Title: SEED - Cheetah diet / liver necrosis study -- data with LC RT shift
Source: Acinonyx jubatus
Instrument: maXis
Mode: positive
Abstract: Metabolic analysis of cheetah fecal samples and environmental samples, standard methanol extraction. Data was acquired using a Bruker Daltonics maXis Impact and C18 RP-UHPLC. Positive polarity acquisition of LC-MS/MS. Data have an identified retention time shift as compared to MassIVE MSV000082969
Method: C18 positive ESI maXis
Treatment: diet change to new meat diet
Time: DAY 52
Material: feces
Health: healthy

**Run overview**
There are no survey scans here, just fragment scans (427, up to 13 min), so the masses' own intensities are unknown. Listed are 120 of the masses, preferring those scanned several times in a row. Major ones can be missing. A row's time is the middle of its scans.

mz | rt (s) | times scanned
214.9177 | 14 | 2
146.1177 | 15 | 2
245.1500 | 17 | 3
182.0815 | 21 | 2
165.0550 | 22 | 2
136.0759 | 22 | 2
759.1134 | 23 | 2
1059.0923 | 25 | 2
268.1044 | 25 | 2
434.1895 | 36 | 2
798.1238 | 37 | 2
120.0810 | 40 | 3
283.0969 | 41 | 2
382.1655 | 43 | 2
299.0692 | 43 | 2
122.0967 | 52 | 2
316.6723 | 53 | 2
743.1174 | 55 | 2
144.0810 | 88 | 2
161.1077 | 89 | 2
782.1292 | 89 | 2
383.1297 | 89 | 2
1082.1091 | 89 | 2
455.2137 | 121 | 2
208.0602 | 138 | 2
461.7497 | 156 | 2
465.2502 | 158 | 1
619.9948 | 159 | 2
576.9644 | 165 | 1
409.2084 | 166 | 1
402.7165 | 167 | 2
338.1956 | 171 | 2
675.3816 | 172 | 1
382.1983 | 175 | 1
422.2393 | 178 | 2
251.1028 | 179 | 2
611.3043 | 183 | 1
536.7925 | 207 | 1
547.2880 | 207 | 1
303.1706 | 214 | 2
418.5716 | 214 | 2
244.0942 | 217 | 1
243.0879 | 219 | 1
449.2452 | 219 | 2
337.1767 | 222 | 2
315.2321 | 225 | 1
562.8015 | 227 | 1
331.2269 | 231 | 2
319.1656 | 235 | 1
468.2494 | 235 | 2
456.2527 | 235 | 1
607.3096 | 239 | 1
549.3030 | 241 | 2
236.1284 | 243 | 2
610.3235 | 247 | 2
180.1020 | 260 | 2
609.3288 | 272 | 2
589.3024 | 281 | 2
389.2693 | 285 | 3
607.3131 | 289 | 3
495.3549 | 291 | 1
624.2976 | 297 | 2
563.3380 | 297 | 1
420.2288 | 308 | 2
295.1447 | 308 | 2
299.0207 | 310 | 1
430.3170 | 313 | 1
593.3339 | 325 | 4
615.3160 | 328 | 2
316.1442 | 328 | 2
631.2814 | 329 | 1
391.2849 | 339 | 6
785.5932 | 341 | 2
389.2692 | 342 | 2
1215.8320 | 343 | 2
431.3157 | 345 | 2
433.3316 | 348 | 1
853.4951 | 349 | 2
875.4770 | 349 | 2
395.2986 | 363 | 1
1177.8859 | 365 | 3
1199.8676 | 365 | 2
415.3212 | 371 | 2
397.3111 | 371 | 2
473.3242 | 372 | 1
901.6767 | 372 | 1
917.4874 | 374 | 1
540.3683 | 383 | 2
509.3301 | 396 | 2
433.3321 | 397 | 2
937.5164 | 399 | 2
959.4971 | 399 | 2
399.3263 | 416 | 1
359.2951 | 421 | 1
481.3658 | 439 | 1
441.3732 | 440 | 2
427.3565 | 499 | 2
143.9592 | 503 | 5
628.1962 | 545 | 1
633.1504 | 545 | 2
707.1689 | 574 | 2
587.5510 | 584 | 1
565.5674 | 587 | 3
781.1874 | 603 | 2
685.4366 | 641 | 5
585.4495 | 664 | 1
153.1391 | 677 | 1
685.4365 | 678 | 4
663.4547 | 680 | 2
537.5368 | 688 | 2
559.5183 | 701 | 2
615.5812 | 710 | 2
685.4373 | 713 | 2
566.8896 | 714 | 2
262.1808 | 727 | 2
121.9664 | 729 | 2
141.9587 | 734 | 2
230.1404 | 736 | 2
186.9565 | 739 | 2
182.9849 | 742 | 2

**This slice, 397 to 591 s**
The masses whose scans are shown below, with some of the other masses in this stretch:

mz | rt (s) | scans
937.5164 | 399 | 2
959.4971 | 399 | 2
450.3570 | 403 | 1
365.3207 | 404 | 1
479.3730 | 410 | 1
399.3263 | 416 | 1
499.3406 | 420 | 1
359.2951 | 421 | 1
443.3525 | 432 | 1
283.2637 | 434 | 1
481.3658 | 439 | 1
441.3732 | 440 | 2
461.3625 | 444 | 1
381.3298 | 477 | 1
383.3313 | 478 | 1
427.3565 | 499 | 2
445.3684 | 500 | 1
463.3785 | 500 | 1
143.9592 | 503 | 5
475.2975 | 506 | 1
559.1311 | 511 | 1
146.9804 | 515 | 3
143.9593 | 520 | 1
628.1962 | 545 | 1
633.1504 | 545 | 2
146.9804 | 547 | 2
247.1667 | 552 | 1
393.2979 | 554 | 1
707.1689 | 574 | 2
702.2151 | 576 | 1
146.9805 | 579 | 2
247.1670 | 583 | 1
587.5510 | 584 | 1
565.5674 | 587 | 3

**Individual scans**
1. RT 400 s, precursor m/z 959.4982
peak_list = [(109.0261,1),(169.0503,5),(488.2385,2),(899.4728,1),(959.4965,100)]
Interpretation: Likely formula C49H76O17 ([M+Na]+, ion C49H76NaO17+). This ion alone may not settle the call. (p = 0.79).
Fragment ions:
  109.0261 = C4H6NaO2+
  169.0503 = C8H9O4+
  488.2385 = C25H37NaO8+•
  959.4965 = C49H76NaO17+ precursor

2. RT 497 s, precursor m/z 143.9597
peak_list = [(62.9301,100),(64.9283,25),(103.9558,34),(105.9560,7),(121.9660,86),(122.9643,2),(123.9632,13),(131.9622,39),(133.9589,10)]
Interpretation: Likely inorganic or metal-containing ion. (p = 0.80)

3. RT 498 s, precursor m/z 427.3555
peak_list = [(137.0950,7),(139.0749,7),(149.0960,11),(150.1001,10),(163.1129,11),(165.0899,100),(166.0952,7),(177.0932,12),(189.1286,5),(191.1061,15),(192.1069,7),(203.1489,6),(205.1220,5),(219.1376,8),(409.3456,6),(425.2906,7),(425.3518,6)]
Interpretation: Tentative composition C29H47O2+. A better scan would help confirm this.

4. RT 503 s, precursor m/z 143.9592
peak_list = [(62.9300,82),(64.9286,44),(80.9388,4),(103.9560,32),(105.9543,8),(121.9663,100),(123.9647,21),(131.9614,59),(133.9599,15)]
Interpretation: Likely inorganic or metal-containing ion. (p = 0.80)

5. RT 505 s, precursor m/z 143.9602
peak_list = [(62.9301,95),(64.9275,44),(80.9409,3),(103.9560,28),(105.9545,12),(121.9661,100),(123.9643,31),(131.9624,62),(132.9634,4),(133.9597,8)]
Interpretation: Likely inorganic or metal-containing ion. (p = 0.80)

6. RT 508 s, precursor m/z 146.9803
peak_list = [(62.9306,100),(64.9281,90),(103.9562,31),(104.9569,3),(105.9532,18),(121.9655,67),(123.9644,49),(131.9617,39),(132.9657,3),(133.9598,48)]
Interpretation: Likely inorganic or metal-containing ion. (p = 0.80)

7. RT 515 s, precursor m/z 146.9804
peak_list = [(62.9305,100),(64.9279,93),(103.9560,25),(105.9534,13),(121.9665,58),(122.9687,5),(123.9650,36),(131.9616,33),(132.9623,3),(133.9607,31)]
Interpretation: Likely inorganic or metal-containing ion. (p = 0.80)

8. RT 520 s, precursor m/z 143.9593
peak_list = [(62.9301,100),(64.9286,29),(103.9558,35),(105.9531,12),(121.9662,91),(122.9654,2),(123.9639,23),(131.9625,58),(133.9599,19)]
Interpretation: Likely inorganic or metal-containing ion. (p = 0.80)

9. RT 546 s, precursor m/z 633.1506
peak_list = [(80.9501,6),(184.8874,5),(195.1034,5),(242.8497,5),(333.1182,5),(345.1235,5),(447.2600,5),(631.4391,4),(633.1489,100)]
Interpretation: Likely siloxane background ion. A better scan would help confirm this. (p = 0.93)

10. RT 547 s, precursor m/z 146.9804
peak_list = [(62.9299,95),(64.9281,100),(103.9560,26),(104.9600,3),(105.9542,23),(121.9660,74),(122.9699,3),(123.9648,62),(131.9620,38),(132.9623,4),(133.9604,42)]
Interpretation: Likely inorganic or metal-containing ion. (p = 0.80)

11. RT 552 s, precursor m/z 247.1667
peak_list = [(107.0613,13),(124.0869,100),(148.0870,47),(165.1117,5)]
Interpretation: Tentative composition C12H19N6+. (p = 0.74).
Fragment ions:
  107.0613 = C6H7N2+
  124.0869 = C6H10N3+
  148.0870 = C8H10N3+ (loss of C4H9N3)

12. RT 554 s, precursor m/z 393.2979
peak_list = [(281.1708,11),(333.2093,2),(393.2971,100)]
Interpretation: Composition C22H42NaO4+; not identified further. A better scan would help confirm this.

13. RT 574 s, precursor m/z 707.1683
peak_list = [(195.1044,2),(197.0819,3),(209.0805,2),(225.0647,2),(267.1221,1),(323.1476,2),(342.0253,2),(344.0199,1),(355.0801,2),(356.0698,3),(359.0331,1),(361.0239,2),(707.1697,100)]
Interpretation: Likely siloxane background ion. A better scan would help confirm this. (p = 0.93)

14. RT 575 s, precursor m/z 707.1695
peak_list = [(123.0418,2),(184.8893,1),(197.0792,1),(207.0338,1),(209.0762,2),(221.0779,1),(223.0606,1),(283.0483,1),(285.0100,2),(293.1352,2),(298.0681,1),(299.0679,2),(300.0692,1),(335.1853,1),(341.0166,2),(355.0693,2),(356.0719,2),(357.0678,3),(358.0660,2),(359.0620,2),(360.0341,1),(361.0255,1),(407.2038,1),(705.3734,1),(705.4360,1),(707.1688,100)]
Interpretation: Likely siloxane background ion. A better scan would help confirm this. (p = 0.93)

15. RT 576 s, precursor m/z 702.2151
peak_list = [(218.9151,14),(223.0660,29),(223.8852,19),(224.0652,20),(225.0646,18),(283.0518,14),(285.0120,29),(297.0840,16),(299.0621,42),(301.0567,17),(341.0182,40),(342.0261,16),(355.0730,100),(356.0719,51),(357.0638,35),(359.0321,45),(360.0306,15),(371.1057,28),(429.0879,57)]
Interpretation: Likely siloxane background ion. (p = 0.95)

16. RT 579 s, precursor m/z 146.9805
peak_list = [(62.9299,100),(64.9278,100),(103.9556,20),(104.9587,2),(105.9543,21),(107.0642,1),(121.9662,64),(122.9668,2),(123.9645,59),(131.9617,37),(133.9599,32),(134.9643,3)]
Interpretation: Likely inorganic or metal-containing ion. (p = 0.80)

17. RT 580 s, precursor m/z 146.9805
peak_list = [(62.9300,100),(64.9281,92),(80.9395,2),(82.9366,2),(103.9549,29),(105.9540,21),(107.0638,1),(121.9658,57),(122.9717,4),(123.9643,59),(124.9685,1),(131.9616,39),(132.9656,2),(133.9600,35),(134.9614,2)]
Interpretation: Likely inorganic or metal-containing ion. (p = 0.80)

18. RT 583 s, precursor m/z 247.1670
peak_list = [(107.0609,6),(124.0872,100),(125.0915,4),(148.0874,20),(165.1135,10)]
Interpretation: Tentative composition C12H19N6+. (p = 0.74).
Fragment ions:
  107.0609 = C6H7N2+
  124.0872 = C6H10N3+
  148.0874 = C8H10N3+ (loss of C4H9N3)
  165.1135 = C8H13N4+ (loss of C4H6N2)

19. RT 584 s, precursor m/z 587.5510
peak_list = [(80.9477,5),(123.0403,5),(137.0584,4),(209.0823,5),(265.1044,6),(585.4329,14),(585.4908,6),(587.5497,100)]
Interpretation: Tentative composition C36H72N2NaO2+. This ion alone may not settle the call.

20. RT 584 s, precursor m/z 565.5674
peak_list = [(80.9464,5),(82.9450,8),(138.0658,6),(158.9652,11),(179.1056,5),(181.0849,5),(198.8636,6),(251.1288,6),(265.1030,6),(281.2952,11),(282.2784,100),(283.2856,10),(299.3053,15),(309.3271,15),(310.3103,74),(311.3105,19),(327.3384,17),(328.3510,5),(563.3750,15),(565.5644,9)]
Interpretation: Tentative composition C36H73N2O2+. The call may need more than this one scan. (p = 0.83).
Fragment ions:
  281.2952 = C18H37N2+
  282.2784 = C18H36NO+
  299.3053 = C18H39N2O+
  309.3271 = C20H41N2+
  310.3103 = C20H40NO+
  327.3384 = C20H43N2O+
  565.5644 = C36H73N2O2+ precursor
Ranked candidates for C36H72N2O2 [M+H]+:
  N-[2-(hexadecanoylamino)ethyl]octadecanamide, CCCCCCCCCCCCCCCCCC(=O)NCCNC(=O)CCCCCCCCCCCCCCC 0.11
  CCCCCCCCCCCCCCCC(=O)NCCN(CC)C(=O)CCCCCCCCCCCCCCC (in silico) 0.05
  none of these 0.84

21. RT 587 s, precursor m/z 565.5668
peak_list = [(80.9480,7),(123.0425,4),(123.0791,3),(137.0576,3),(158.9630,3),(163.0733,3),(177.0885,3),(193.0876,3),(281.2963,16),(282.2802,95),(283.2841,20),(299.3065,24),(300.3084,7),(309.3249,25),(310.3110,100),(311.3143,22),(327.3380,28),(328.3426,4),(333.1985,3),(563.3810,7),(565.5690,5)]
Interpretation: Tentative composition C36H73N2O2+. The call may need more than this one scan. (p = 0.83).
Fragment ions:
  281.2963 = C18H37N2+
  282.2802 = C18H36NO+
  299.3065 = C18H39N2O+
  310.3110 = C20H40NO+
  327.3380 = C20H43N2O+
  565.5690 = C36H73N2O2+ precursor
Ranked candidates for C36H72N2O2 [M+H]+:
  N-[2-(hexadecanoylamino)ethyl]octadecanamide, CCCCCCCCCCCCCCCCCC(=O)NCCNC(=O)CCCCCCCCCCCCCCC 0.11
  CCCCCCCCCCCCCCCC(=O)NCCN(CC)C(=O)CCCCCCCCCCCCCCC (in silico) 0.05
  none of these 0.84

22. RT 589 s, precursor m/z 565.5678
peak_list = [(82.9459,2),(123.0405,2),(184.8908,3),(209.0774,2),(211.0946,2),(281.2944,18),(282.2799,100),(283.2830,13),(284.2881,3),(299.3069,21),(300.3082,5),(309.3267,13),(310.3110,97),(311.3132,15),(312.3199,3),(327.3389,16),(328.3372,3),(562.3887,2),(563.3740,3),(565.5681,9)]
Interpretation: [M+H]+ of C36H72N2O2; probably N-[2-(hexadecanoylamino)ethyl]octadecanamide, CCCCCCCCCCCCCCCCCC(=O)NCCNC(=O)CCCCCCCCCCCCCCC or a near isomer. (p = 0.73).
Fragment ions:
  281.2944 = C18H37N2+
  282.2799 = C18H36NO+
  299.3069 = C18H39N2O+
  309.3267 = C20H41N2+
  310.3110 = C20H40NO+
  565.5681 = C36H73N2O2+ precursor

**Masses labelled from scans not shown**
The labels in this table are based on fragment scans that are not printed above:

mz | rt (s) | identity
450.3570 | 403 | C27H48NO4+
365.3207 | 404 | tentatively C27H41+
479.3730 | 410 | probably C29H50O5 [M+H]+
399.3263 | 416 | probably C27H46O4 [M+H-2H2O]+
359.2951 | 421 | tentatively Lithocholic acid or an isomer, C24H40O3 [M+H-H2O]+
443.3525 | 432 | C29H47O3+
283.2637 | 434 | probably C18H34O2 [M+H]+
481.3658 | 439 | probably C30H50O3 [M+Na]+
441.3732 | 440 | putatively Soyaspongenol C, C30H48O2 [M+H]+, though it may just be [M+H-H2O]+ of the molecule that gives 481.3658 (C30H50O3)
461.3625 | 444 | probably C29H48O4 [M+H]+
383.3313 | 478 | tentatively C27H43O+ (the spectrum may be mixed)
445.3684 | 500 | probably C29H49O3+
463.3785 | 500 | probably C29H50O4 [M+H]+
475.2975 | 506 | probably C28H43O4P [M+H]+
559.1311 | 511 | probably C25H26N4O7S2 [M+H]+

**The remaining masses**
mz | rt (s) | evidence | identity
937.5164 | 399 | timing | probably [M+H]+ of the molecule that gives 959.4971 (C49H76O17)
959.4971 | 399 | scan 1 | probably C49H76O17 [M+Na]+
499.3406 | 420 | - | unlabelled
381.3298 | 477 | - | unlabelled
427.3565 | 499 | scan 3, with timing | probably [M+H-2H2O]+ of the molecule that gives 463.3785 (C29H50O4)
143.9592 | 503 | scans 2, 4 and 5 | probably an inorganic or metal-containing ion
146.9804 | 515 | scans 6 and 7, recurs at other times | probably an inorganic or metal-containing ion (perhaps background, or a peak's tail)
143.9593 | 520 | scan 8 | probably an inorganic or metal-containing ion
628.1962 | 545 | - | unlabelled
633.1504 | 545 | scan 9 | probably a siloxane background ion
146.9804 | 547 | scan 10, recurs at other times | probably an inorganic or metal-containing ion (perhaps background, or a peak's tail)
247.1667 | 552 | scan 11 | tentatively C12H19N6+
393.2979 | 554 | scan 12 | probably C22H42NaO4+
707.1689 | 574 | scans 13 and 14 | probably a siloxane background ion
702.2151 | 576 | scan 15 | probably a siloxane background ion
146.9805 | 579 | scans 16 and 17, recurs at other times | probably an inorganic or metal-containing ion (perhaps background, or a peak's tail)
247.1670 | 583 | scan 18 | tentatively C12H19N6+
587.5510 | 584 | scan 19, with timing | probably [M+Na]+ of the molecule that gives 565.5674 (likely N-[2-(hexadecanoylamino)ethyl]octadecanamide or an isomer), usually a lab contaminant
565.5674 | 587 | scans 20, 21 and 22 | likely N-[2-(hexadecanoylamino)ethyl]octadecanamide or an isomer, C36H72N2O2 [M+H]+, usually a lab contaminant

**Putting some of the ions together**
- At 399 s, 2 masses probably come from one molecule, C49H76O17: 959.4971 [M+Na]+ and 937.5164 [M+H]+.
- At 500 s, 2 masses probably come from one molecule, C29H50O4: 463.3785 [M+H]+ and 427.3565 [M+H-2H2O]+.
- At 587 s, 2 masses probably come from one molecule, likely N-[2-(hexadecanoylamino)ethyl]octadecanamide or an isomer (C36H72N2O2), usually a lab contaminant: 565.5674 [M+H]+ and 587.5510 [M+Na]+.